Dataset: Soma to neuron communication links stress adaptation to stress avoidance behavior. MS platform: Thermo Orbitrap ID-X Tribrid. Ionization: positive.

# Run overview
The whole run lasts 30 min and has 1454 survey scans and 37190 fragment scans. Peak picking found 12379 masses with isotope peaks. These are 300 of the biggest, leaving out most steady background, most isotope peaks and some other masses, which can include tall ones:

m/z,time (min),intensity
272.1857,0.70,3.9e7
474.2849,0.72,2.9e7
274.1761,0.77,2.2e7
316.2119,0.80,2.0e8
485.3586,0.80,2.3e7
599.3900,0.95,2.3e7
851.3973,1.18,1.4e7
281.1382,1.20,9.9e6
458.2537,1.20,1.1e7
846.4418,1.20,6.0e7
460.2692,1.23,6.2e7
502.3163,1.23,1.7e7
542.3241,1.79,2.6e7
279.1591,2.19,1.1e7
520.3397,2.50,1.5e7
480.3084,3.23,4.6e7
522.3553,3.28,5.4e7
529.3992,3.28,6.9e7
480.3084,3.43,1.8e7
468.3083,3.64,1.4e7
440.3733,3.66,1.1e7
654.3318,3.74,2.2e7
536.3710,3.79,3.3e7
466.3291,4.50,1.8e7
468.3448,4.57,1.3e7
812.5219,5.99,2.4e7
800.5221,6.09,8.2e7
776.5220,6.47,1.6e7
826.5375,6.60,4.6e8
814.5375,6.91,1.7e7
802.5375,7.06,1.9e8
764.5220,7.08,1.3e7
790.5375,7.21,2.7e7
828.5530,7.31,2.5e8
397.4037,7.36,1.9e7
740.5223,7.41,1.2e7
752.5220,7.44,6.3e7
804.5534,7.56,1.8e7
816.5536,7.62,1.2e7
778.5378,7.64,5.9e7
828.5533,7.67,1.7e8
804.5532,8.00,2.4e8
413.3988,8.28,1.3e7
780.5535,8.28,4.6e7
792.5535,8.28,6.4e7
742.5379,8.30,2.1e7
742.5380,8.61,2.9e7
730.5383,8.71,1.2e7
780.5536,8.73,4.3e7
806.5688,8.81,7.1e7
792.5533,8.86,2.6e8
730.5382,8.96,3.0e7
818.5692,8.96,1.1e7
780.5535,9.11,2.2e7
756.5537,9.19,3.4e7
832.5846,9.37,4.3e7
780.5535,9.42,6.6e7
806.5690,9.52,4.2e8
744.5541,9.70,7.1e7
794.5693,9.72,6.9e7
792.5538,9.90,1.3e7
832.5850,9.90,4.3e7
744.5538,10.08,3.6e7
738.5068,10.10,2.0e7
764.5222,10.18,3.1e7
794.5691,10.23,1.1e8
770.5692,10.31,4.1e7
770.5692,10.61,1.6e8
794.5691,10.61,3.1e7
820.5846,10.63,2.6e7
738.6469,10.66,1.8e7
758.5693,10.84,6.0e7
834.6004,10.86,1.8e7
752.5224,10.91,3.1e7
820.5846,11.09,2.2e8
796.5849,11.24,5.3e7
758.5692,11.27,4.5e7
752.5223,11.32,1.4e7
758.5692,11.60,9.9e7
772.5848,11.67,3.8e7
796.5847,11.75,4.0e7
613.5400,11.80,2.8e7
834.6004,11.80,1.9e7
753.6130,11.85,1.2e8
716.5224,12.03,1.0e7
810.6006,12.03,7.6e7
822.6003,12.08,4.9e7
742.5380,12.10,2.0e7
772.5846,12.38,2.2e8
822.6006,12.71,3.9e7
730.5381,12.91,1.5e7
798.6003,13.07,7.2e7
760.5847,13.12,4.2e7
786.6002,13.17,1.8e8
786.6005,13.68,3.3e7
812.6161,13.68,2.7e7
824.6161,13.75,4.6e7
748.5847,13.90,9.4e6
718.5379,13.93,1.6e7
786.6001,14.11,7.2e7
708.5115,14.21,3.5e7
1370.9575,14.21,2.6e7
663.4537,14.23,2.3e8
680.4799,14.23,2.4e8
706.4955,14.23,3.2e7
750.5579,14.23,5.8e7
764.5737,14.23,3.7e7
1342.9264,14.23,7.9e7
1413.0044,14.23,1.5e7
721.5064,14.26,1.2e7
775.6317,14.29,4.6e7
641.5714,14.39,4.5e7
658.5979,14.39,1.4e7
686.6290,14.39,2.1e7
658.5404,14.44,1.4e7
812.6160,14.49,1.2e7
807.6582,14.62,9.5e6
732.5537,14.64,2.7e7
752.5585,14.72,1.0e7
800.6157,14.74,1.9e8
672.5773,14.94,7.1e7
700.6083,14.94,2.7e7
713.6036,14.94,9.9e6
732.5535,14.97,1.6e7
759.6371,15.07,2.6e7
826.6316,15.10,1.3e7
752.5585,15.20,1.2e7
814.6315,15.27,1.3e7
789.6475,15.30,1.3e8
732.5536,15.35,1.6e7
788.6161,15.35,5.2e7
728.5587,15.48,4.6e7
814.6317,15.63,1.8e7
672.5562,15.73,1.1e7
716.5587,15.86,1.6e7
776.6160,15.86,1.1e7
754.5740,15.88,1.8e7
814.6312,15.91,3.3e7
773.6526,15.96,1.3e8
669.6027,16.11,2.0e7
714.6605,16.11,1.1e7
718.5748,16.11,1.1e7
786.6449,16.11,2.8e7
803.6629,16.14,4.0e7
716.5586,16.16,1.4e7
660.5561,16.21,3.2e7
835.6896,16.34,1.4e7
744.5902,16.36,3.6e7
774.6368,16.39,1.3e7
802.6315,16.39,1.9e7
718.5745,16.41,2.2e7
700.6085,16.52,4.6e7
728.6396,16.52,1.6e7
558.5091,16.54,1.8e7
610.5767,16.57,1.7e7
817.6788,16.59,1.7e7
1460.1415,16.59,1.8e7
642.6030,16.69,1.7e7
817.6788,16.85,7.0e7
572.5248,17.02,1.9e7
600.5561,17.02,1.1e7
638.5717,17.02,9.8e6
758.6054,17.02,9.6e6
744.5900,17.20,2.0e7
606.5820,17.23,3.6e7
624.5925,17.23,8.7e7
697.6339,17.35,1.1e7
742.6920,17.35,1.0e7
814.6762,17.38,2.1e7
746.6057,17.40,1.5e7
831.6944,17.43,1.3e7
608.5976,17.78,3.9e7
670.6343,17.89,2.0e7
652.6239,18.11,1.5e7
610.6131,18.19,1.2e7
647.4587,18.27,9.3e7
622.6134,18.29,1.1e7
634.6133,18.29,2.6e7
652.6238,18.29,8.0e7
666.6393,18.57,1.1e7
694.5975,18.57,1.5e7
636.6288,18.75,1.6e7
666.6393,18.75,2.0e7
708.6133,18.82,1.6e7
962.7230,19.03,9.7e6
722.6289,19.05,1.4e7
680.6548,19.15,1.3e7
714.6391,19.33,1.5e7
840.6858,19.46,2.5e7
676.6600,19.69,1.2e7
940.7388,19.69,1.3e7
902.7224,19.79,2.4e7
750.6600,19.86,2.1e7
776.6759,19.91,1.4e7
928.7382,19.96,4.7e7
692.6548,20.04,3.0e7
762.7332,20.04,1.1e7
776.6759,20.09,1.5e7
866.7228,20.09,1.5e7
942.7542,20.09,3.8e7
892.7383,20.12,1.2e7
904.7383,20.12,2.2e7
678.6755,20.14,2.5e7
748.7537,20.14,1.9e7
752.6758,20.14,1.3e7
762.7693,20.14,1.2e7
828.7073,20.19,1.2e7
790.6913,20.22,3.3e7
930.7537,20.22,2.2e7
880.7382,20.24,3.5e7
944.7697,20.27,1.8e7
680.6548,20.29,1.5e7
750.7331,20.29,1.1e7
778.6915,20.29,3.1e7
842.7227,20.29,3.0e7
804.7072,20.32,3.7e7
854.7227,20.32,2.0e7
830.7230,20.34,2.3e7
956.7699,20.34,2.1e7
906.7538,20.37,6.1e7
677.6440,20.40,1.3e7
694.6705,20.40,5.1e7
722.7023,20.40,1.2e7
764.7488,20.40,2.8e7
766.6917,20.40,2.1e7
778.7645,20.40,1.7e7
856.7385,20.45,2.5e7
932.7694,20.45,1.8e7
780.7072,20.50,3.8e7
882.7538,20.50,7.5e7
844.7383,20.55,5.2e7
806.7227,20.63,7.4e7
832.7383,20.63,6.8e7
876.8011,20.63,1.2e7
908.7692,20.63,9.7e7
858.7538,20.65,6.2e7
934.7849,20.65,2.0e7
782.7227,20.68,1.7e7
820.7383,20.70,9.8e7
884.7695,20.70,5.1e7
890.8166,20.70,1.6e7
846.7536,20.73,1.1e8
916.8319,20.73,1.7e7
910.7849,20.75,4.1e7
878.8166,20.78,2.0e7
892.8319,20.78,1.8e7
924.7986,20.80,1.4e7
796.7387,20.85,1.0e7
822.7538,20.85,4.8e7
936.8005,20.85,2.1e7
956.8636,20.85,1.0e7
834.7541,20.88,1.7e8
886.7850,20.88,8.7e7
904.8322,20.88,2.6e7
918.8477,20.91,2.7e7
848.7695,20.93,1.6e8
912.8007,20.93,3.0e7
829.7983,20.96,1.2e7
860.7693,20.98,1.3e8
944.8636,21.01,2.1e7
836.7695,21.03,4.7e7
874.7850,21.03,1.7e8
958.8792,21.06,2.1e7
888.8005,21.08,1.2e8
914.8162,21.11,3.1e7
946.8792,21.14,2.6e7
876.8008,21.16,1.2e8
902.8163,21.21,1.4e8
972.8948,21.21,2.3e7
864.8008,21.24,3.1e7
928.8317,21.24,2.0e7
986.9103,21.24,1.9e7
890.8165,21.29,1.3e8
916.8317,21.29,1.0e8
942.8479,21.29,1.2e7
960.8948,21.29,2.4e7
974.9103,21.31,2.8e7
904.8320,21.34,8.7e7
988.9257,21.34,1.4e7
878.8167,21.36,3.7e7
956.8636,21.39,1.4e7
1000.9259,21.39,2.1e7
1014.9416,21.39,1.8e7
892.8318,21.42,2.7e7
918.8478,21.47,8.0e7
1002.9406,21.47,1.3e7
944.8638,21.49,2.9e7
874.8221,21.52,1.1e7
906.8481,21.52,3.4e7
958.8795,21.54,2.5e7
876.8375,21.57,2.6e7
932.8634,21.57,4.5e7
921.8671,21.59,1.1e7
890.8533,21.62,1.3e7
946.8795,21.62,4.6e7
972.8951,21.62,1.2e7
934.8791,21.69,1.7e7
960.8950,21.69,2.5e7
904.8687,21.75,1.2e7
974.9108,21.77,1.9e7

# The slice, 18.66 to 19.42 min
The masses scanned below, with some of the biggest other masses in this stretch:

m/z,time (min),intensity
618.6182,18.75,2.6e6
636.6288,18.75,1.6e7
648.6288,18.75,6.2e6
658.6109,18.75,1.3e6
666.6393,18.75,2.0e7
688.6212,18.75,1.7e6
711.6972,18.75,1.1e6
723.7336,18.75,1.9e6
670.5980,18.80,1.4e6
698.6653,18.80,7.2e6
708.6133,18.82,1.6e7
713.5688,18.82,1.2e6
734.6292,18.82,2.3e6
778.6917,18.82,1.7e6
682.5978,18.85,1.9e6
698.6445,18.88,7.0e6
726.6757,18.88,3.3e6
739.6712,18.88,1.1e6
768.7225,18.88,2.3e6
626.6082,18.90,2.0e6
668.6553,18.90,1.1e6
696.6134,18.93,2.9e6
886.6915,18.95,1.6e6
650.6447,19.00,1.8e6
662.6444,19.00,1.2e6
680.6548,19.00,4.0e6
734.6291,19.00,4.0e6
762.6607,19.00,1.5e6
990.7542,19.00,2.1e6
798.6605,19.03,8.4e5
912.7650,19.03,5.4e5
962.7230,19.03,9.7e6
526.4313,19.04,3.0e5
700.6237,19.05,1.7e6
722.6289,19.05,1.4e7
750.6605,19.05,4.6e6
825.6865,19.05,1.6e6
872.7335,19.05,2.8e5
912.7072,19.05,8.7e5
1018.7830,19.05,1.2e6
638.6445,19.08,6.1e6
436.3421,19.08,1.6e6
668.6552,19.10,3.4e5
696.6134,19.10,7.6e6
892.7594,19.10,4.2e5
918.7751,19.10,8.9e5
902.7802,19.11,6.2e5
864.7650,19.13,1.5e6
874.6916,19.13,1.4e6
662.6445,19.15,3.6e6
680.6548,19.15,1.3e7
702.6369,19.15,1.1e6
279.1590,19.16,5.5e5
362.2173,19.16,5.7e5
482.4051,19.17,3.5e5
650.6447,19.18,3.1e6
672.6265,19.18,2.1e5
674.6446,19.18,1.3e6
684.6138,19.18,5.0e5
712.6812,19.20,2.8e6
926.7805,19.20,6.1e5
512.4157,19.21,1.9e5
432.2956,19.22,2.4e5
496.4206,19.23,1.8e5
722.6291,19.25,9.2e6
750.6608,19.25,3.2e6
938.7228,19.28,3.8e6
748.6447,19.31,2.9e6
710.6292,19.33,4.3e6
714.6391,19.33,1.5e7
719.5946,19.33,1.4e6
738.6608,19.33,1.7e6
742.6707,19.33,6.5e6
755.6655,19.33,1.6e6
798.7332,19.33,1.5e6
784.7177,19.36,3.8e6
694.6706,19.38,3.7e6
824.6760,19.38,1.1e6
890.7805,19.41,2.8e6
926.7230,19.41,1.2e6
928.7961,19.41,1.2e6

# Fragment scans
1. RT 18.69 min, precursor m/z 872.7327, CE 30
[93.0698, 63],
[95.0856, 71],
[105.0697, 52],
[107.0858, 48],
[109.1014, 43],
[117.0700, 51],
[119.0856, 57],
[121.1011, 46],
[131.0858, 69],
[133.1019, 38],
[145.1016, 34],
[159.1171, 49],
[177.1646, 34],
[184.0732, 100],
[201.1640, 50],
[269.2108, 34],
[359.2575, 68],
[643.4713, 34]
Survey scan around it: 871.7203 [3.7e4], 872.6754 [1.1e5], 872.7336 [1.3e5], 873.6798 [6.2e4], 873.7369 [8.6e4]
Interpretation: By mass alone: 121.1011 C9H13+, 119.0856 C9H11+, 117.0700 C9H9+, 109.1014 C8H13+, 107.0858 C8H11+, 105.0697 C8H9+, 95.0856 C7H11+, 93.0698 C7H9+. The spectrum may be mixed.

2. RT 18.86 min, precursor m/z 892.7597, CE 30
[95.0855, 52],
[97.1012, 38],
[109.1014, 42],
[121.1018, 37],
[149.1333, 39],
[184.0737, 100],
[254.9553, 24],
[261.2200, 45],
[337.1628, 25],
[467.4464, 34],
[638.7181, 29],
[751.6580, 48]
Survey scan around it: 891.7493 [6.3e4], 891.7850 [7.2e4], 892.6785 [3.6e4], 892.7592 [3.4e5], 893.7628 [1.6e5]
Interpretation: By mass alone: 109.1014 C8H13+, 97.1012 C7H13+, 95.0855 C7H11+.

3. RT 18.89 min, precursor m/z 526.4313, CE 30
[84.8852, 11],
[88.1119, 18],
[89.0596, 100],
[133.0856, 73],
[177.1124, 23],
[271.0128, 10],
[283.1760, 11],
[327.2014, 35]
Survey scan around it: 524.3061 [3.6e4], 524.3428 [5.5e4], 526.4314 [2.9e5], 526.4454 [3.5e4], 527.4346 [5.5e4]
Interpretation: C27H60NO8+; most likely C27H56O8 as [M+NH4]+. No structure assigned.
Ranked candidates for C27H56O8 [M+NH4]+:
CCCCCCCCCCCCCOCCOCCOCCOCCOCCOCCOCCO (0.19)
CCCCCCCCCCCC(C)OCCOCCOCCOCCOCCOCCOCCO (in silico) (0.10)
something else (0.71)
Peak formulas, by exact mass:
327.2014 = C14H31O8+ loss of C13H29N

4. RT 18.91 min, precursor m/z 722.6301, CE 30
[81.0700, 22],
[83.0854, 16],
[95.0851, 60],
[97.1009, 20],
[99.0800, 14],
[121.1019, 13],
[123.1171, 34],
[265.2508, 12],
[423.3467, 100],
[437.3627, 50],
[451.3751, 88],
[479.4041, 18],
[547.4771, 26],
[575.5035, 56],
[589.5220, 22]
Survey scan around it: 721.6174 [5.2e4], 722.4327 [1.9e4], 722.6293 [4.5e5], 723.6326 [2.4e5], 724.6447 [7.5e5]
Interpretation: The ion is C44H84NO6+. Class: Glycerolipids.
Peak formulas, by exact mass:
81.0700 = C6H9+
83.0854 = C6H11+
95.0851 = C7H11+
97.1009 = C7H13+
99.0800 = C6H11O+
121.1019 = C9H13+
123.1171 = C9H15+
423.3467 = C26H47O4+
437.3627 = C27H49O4+
575.5035 = C37H67O4+ loss of C7H17NO2
589.5220 = C41H67NO+•

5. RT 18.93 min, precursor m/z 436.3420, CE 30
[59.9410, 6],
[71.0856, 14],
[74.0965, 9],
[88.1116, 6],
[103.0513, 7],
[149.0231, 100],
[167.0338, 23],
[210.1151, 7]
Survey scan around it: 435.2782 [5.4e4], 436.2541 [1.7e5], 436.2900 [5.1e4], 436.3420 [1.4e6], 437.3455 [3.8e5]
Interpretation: C26H46NO4+; most likely C26H42O4 as [M+NH4]+. No structure assigned. Class: Benzene and substituted derivatives.
Peak formulas, by exact mass:
71.0856 = C5H11+
149.0231 = C8H5O3+
167.0338 = C8H7O4+

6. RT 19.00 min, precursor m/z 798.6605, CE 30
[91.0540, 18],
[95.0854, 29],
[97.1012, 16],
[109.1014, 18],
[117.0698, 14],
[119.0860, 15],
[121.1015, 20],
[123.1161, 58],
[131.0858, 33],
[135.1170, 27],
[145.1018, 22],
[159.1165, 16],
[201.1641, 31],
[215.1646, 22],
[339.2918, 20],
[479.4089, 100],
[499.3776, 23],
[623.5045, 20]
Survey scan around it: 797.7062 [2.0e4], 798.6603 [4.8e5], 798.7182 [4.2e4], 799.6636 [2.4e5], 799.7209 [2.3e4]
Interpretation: The ion is C50H88NO6+. Class: Glycerolipids.
Peak formulas, by exact mass:
91.0540 = C7H7+
95.0854 = C7H11+
97.1012 = C7H13+
109.1014 = C8H13+
117.0698 = C9H9+
119.0860 = C9H11+
121.1015 = C9H13+
123.1161 = C9H15+
131.0858 = C10H11+
135.1170 = C10H15+
145.1018 = C11H13+
159.1165 = C12H15+
201.1641 = C15H21+
215.1646 = C12H23O3+
339.2918 = C24H37N+•
479.4089 = C30H55O4+
499.3776 = C32H51O4+

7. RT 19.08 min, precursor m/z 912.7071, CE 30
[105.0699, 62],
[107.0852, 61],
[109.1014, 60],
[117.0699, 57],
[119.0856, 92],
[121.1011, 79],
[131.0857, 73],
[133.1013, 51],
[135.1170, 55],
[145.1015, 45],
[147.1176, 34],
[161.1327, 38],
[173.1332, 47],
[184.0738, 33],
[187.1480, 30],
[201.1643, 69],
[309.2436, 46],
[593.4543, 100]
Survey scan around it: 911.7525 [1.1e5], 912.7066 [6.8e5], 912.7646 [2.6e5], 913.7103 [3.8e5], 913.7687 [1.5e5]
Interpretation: Formula only (level 4): ion C59H94NO6+; adduct uncertain.
Peak formulas, by exact mass:
105.0699 = C8H9+
107.0852 = C8H11+
109.1014 = C8H13+
117.0699 = C9H9+
119.0856 = C9H11+
121.1011 = C9H13+
131.0857 = C10H11+
133.1013 = C10H13+
135.1170 = C10H15+
145.1015 = C11H13+
161.1327 = C12H17+
187.1480 = C14H19+
201.1643 = C15H21+
309.2436 = C22H31N+•
593.4543 = C39H61O4+

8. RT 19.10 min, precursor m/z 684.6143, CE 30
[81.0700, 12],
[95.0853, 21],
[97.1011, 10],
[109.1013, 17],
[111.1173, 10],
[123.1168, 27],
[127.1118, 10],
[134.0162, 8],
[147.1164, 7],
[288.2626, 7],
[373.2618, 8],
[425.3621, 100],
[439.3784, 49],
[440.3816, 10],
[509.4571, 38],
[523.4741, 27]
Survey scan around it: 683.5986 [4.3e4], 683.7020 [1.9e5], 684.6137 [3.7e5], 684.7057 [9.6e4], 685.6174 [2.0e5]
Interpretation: Level 3: TG 38:0 | C41H78O6 | [M+NH4]+.
Peak formulas, by exact mass:
81.0700 = C6H9+
95.0853 = C7H11+
97.1011 = C7H13+
109.1013 = C8H13+
111.1173 = C8H15+
123.1168 = C9H15+
127.1118 = C8H15O+
147.1164 = C11H15+
425.3621 = C26H49O4+
439.3784 = C27H51O4+
509.4571 = C32H61O4+ loss of C9H21NO2

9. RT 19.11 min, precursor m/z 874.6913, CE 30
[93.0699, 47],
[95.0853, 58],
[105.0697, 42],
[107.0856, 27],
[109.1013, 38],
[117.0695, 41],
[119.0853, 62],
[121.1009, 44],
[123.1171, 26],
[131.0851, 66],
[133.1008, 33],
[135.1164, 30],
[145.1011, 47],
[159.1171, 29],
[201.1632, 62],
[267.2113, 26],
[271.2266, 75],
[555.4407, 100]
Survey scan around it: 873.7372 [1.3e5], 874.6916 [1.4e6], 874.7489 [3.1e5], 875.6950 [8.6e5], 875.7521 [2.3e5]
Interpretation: Tentative composition C56H92NO6+.
Peak formulas, by exact mass:
93.0699 = C7H9+
95.0853 = C7H11+
105.0697 = C8H9+
107.0856 = C8H11+
109.1013 = C8H13+
117.0695 = C9H9+
119.0853 = C9H11+
121.1009 = C9H13+
123.1171 = C9H15+
131.0851 = C10H11+
133.1008 = C10H13+
135.1164 = C10H15+
145.1011 = C11H13+
159.1171 = C12H15+
201.1632 = C15H21+
271.2266 = C16H31O3+
555.4407 = C36H59O4+

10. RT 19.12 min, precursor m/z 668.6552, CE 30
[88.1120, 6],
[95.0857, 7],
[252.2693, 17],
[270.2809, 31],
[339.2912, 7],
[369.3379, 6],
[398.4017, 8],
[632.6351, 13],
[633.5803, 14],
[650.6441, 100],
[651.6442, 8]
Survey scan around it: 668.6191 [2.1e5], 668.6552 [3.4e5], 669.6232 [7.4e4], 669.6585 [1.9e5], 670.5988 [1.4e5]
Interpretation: C42H86NO4+; most likely C42H85NO4 as [M+H]+. No structure assigned.
Peak formulas, by exact mass:
88.1120 = C5H14N+
95.0857 = C7H11+
650.6441 = C42H84NO3+ loss of H2O

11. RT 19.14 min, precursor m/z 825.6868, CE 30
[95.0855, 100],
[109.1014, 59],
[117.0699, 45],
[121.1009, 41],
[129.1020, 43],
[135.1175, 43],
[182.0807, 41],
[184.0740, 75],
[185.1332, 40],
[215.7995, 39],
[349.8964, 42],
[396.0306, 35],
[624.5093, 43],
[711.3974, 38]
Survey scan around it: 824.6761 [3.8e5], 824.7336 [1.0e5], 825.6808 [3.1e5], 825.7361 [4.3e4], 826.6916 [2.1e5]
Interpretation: Precursor ion composition C48H94N2O6P+; no structure assigned.
Peak formulas, by exact mass:
95.0855 = C7H11+
109.1014 = C8H13+
117.0699 = C9H9+
121.1009 = C9H13+
129.1020 = C6H13N2O+
135.1175 = C10H15+
182.0807 = C9H12NO3+
184.0740 = C5H15NO4P+
624.5093 = C37H71NO4P+

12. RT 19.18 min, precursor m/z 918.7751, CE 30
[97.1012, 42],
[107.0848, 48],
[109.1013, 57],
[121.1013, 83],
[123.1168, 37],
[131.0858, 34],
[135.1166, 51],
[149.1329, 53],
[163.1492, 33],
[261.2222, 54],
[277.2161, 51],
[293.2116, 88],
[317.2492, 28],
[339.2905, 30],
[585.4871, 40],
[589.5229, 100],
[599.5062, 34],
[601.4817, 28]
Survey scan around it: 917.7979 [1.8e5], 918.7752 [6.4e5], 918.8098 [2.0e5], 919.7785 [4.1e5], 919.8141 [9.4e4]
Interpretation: By mass alone: 135.1166 C10H15+, 123.1168 C9H15+, 121.1013 C9H13+, 109.1013 C8H13+, 97.1012 C7H13+.

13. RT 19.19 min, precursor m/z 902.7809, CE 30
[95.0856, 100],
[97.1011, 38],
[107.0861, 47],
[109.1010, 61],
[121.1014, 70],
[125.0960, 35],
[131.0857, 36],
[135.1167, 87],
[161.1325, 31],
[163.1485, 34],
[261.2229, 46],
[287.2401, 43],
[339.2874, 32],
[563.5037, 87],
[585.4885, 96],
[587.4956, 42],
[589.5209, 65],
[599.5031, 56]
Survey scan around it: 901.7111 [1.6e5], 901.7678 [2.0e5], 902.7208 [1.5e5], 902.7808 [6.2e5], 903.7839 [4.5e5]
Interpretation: C56H104NO7+; most likely C56H100O7 as [M+NH4]+. No structure assigned.
Peak formulas, by exact mass:
95.0856 = C7H11+
97.1011 = C7H13+
107.0861 = C8H11+
109.1010 = C8H13+
121.1014 = C9H13+
125.0960 = C8H13O+
131.0857 = C10H11+
135.1167 = C10H15+
161.1325 = C12H17+
163.1485 = C12H19+
563.5037 = C36H67O4+
599.5031 = C39H67O4+

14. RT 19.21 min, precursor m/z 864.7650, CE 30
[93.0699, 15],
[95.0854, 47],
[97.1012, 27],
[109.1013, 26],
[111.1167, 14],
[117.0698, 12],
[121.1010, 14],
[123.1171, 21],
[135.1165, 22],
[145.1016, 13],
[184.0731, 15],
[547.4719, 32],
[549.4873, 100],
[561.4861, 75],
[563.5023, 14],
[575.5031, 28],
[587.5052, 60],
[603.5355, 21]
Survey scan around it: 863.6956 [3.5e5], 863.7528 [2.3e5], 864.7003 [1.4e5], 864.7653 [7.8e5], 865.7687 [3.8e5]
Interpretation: Tentative composition C53H102NO7+.
Peak formulas, by exact mass:
93.0699 = C7H9+
95.0854 = C7H11+
97.1012 = C7H13+
109.1013 = C8H13+
111.1167 = C8H15+
117.0698 = C9H9+
121.1010 = C9H13+
123.1171 = C9H15+
135.1165 = C10H15+
145.1016 = C11H13+
547.4719 = C35H63O4+
549.4873 = C35H65O4+
561.4861 = C36H65O4+
563.5023 = C36H67O4+
575.5031 = C37H67O4+

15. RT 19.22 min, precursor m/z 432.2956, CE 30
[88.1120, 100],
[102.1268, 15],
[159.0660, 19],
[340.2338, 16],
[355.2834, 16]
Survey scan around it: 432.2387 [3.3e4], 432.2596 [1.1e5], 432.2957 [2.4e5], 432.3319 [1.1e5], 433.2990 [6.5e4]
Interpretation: Tentative composition C22H42NO7+. This scan alone may not settle the call. The spectrum may be mixed.
Peak formulas, by exact mass:
88.1120 = C5H14N+
102.1268 = C6H16N+
355.2834 = C21H39O4+ loss of CH3NO3

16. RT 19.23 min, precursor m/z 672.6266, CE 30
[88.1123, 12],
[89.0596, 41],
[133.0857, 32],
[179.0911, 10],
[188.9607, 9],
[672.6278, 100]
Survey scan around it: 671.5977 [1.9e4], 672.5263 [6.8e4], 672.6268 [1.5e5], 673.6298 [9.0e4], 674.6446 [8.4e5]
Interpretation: Lipid Cer 42:1;O2 (C42H83NO3, [M+Na]+); chains and positions are not fixed. Another ion of the same compound would help confirm this.
Peak formulas, by exact mass:
88.1123 = C5H14N+
672.6278 = precursor

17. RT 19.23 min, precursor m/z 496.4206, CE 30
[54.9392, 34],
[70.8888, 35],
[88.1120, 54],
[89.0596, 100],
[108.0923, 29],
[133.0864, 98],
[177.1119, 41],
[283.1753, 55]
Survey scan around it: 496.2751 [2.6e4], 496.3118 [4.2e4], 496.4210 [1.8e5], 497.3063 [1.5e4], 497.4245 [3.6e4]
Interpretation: Tentative composition C26H58NO7+.
Peak formulas, by exact mass:
283.1753 = C12H27O7+

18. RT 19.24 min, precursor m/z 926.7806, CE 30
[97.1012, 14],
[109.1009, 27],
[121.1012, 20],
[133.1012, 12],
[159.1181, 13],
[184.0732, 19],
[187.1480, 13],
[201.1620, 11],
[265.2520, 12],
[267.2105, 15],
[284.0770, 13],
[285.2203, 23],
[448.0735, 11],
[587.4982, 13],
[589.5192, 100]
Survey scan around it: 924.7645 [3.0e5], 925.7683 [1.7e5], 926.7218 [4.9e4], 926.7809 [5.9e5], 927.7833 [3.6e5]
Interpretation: By mass alone: 133.1012 C10H13+, 121.1012 C9H13+, 109.1009 C8H13+, 97.1012 C7H13+.

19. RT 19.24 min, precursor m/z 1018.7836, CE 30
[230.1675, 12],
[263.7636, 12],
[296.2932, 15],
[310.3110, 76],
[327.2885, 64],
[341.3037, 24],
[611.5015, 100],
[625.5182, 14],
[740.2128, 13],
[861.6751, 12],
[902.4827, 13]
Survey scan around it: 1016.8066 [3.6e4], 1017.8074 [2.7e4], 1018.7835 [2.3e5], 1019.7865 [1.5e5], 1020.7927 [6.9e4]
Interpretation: The ion is C60H109NO9P+.
Peak formulas, by exact mass:
327.2885 = C20H39O3+
341.3037 = C21H41O3+
625.5182 = C41H69O4+

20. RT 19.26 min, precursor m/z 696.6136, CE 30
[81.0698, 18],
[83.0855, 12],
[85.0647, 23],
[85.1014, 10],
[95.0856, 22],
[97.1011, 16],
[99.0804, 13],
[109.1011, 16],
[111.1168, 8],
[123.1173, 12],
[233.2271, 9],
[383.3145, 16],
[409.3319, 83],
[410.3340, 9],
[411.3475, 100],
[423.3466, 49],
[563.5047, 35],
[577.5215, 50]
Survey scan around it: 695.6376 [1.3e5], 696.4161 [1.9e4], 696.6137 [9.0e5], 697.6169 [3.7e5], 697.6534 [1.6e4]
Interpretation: The ion is C42H82NO6+. Class: Glycerolipids.
Peak formulas, by exact mass:
81.0698 = C6H9+
83.0855 = C6H11+
85.0647 = C5H9O+
85.1014 = C6H13+
95.0856 = C7H11+
97.1011 = C7H13+
99.0804 = C6H11O+
109.1011 = C8H13+
111.1168 = C8H15+
123.1173 = C9H15+
383.3145 = C23H43O4+
423.3466 = C26H47O4+
563.5047 = C39H65NO+•
577.5215 = C40H67NO+•

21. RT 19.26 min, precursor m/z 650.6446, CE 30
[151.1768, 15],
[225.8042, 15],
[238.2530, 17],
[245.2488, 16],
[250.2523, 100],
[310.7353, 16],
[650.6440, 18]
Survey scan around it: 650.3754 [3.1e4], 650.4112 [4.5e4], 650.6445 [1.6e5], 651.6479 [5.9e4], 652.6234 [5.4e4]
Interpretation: Comes out with scan 16, and the two masses fit one molecule, C42H83NO3, as [M+Na]+ there and [M+H]+ here. Likely the lipid Cer 42:1;O2 (C42H83NO3, [M+H]+).
Peak formulas, by exact mass:
238.2530 = C16H32N+
250.2523 = C17H32N+
650.6440 = precursor

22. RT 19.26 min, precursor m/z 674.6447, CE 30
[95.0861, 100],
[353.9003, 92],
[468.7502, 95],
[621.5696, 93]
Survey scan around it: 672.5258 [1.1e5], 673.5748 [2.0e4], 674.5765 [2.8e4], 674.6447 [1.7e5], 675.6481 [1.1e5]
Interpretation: The ion is C44H84NO3+. This scan alone may not settle the call. Much of the strong signal is not assigned to this ion.

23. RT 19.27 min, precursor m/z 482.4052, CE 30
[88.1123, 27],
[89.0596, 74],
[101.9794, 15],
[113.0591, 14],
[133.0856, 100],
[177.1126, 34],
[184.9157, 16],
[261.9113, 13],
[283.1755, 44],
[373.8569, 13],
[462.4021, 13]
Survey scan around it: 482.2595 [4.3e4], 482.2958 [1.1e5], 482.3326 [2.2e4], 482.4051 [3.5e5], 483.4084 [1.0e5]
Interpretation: The ion is C25H56NO7+.
Peak formulas, by exact mass:
113.0591 = C6H9O2+
283.1755 = C12H27O7+ loss of C13H29N

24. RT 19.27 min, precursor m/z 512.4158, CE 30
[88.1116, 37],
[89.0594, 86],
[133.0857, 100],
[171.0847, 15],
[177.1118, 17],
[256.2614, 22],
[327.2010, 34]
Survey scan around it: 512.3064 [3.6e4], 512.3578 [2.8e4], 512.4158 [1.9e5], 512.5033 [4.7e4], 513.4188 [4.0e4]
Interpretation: The ion is C26H58NO8+.
Peak formulas, by exact mass:
89.0594 = C4H9O2+
133.0857 = C6H13O3+
177.1118 = C8H17O4+
327.2010 = C14H31O8+ loss of C12H27N

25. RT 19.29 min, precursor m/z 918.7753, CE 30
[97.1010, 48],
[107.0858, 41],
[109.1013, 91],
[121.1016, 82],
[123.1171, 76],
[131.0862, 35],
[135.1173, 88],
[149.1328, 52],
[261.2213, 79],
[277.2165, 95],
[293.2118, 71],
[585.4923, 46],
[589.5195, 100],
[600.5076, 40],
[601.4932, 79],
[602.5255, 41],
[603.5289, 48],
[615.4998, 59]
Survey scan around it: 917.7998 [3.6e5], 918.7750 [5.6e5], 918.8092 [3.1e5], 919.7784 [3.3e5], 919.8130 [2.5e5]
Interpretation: Tentative composition C56H104NO8+.
Peak formulas, by exact mass:
97.1010 = C7H13+
107.0858 = C8H11+
109.1013 = C8H13+
121.1016 = C9H13+
123.1171 = C9H15+
131.0862 = C10H11+
135.1173 = C10H15+
149.1328 = C11H17+
261.2213 = C18H29O+
277.2165 = C18H29O2+
589.5195 = C38H69O4+
602.5255 = C39H70O4+•

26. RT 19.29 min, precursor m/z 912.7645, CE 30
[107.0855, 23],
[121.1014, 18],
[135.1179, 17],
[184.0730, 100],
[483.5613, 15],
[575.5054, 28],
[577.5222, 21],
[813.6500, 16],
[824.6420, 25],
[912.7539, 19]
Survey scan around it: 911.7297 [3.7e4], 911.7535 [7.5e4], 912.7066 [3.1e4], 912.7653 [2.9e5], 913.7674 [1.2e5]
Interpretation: By mass alone: 121.1014 C9H13+, 107.0855 C8H11+.

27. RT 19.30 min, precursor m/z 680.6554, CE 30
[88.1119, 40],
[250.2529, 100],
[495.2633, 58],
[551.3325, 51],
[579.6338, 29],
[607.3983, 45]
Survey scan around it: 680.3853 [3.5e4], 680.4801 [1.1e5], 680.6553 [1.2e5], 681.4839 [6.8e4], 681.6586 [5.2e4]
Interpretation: Tentatively the lipid Cer 43:1;O3 (C43H85NO4, [M+H]+). The spectrum may be mixed.

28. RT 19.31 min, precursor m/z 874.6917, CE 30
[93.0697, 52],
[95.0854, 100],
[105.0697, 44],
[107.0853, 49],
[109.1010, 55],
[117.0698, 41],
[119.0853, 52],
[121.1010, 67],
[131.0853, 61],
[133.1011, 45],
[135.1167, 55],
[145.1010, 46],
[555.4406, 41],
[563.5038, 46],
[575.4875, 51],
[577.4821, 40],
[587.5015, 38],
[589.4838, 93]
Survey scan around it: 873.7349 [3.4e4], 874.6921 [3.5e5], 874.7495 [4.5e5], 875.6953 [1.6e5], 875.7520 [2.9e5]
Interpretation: By mass alone: 145.1010 C11H13+, 135.1167 C10H15+, 133.1011 C10H13+, 131.0853 C10H11+, 121.1010 C9H13+, 119.0853 C9H11+, 117.0698 C9H9+, 109.1010 C8H13+, 107.0853 C8H11+, 105.0697 C8H9+, 95.0854 C7H11+, 93.0697 C7H9+. The spectrum may be mixed.

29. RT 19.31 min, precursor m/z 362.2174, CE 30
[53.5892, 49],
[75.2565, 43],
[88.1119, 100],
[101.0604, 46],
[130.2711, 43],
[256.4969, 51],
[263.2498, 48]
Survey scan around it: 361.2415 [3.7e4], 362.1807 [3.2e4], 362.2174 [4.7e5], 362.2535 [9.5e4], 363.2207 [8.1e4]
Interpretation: Tentative composition C17H32NO7+. This scan alone may not settle the call. Much of the strong signal is not assigned to this ion.

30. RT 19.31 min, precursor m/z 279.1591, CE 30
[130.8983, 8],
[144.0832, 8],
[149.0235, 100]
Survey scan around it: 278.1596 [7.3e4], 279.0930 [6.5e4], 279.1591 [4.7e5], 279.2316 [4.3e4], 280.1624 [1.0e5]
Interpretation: Tentative composition C16H23O4+. Class: Benzene and substituted derivatives.
Ranked candidates for C16H22O4 [M+H]+:
Dibutyl phthalate, CCCCOC(=O)c1ccccc1C(=O)OCCCC (0.26)
Diisobutyl phthalate, CC(C)COC(=O)c1ccccc1C(=O)OCC(C)C (0.05)
Octyl hydrogen phthalate, CCCCCCCCOC(=O)c1ccccc1C(=O)O (0.05)
something else (0.64)
Peak formulas, by exact mass:
149.0235 = C8H5O3+ loss of C8H18O

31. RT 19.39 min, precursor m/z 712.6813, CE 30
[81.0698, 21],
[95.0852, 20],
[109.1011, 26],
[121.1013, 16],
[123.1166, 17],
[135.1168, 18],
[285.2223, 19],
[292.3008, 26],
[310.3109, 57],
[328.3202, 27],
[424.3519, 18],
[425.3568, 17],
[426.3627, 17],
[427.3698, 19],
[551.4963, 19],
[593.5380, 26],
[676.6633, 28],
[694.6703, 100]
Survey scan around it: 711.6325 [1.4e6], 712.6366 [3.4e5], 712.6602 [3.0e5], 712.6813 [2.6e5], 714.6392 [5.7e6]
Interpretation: C44H90NO5+; most likely C44H89NO5 as [M+H]+. No structure assigned. The spectrum may be mixed.

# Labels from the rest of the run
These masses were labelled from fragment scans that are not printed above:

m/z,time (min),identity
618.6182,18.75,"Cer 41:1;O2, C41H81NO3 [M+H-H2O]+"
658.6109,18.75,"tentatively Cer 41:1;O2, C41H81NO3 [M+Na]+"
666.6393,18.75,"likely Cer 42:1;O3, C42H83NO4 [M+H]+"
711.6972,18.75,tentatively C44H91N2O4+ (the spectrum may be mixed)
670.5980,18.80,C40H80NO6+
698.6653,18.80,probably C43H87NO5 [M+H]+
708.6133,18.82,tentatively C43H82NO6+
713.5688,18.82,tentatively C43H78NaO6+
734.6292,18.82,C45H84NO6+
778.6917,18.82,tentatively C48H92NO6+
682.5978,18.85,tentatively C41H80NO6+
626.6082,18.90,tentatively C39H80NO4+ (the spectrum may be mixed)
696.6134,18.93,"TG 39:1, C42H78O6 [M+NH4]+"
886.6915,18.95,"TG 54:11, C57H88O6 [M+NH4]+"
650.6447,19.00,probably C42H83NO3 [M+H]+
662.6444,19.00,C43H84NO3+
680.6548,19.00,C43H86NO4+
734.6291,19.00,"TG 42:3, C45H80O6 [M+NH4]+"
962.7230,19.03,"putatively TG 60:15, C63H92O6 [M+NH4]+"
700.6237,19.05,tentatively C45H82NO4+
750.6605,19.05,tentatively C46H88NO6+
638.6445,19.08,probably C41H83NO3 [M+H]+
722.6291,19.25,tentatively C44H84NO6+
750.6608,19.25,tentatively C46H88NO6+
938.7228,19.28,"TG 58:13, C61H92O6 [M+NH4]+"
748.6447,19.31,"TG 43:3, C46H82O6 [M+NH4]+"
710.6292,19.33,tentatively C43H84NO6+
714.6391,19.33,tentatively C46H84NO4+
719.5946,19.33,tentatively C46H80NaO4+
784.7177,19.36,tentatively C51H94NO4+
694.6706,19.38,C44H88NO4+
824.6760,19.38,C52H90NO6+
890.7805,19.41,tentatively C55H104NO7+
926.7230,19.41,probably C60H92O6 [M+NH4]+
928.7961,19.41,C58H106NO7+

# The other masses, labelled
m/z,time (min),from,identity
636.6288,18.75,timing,probably [M+H]+ of the molecule that gives 618.6182 (Cer 41:1;O2)
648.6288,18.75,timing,probably [M+H-H2O]+ of the molecule that gives 666.6393 (likely Cer 42:1;O3)
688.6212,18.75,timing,probably [M+Na]+ of the molecule that gives 666.6393 (likely Cer 42:1;O3)
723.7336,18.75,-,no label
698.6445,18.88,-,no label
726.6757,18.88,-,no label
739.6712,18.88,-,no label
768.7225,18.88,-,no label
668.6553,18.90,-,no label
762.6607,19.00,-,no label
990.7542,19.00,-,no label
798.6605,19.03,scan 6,C50H88NO6+
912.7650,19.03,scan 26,no label
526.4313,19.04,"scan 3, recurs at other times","probably C27H56O8 [M+NH4]+ (perhaps background, or a peak's tail)"
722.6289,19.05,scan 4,C44H84NO6+
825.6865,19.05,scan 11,C48H94N2O6P+
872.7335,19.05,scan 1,no label
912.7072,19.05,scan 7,C59H94NO6+
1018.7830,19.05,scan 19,C60H109NO9P+
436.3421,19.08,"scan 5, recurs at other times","probably C26H42O4 [M+NH4]+ (perhaps background, or a peak's tail)"
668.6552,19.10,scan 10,probably C42H85NO4 [M+H]+
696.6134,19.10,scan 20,C42H82NO6+
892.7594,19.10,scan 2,no label
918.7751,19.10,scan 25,tentatively C56H104NO8+
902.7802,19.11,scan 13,probably C56H100O7 [M+NH4]+
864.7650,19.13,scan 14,tentatively C53H102NO7+
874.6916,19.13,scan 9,tentatively C56H92NO6+
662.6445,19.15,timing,probably [M+H-H2O]+ of the molecule that gives 680.6548 (tentatively Cer 43:1;O3)
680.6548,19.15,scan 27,"tentatively Cer 43:1;O3, C43H85NO4 [M+H]+ (the spectrum may be mixed)"
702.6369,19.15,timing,probably [M+Na]+ of the molecule that gives 680.6548 (tentatively Cer 43:1;O3)
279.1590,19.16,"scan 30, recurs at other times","tentatively C16H23O4+ (perhaps background, or a peak's tail)"
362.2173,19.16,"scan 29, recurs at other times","tentatively C17H32NO7+ (the spectrum may be mixed) (perhaps background, or a peak's tail)"
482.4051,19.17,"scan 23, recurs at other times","C25H56NO7+ (perhaps background, or a peak's tail)"
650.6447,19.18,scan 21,"likely Cer 42:1;O2, C42H83NO3 [M+H]+"
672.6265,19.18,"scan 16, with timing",probably [M+Na]+ of the molecule that gives 650.6447 (likely Cer 42:1;O2)
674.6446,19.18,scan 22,probably C44H84NO3+ (the spectrum may be mixed)
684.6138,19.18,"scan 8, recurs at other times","TG 38:0, C41H78O6 [M+NH4]+ (perhaps background, or a peak's tail)"
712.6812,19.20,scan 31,probably C44H89NO5 [M+H]+ (the spectrum may be mixed)
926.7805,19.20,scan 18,no label
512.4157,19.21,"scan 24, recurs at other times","C26H58NO8+ (perhaps background, or a peak's tail)"
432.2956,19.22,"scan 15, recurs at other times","tentatively C22H42NO7+ (the spectrum may be mixed) (perhaps background, or a peak's tail)"
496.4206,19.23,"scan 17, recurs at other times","tentatively C26H58NO7+ (perhaps background, or a peak's tail)"
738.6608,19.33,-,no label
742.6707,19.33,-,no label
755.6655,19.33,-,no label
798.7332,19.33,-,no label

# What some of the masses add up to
- At 18.75 min, 3 masses probably come from one molecule, likely Cer 42:1;O3 (C42H83NO4): 666.6393 [M+H]+, 688.6212 [M+Na]+ and 648.6288 [M+H-H2O]+.
- At 18.75 min, 2 masses probably come from one molecule, Cer 41:1;O2 (C41H81NO3): 618.6182 [M+H-H2O]+ and 636.6288 [M+H]+.
- At 19.15 min, 3 masses probably come from one molecule, tentatively Cer 43:1;O3 (C43H85NO4): 680.6548 [M+H]+, 702.6369 [M+Na]+ and 662.6445 [M+H-H2O]+.
- At 19.18 min, 2 masses probably come from one molecule, likely Cer 42:1;O2 (C42H83NO3): 650.6447 [M+H]+ and 672.6265 [M+Na]+.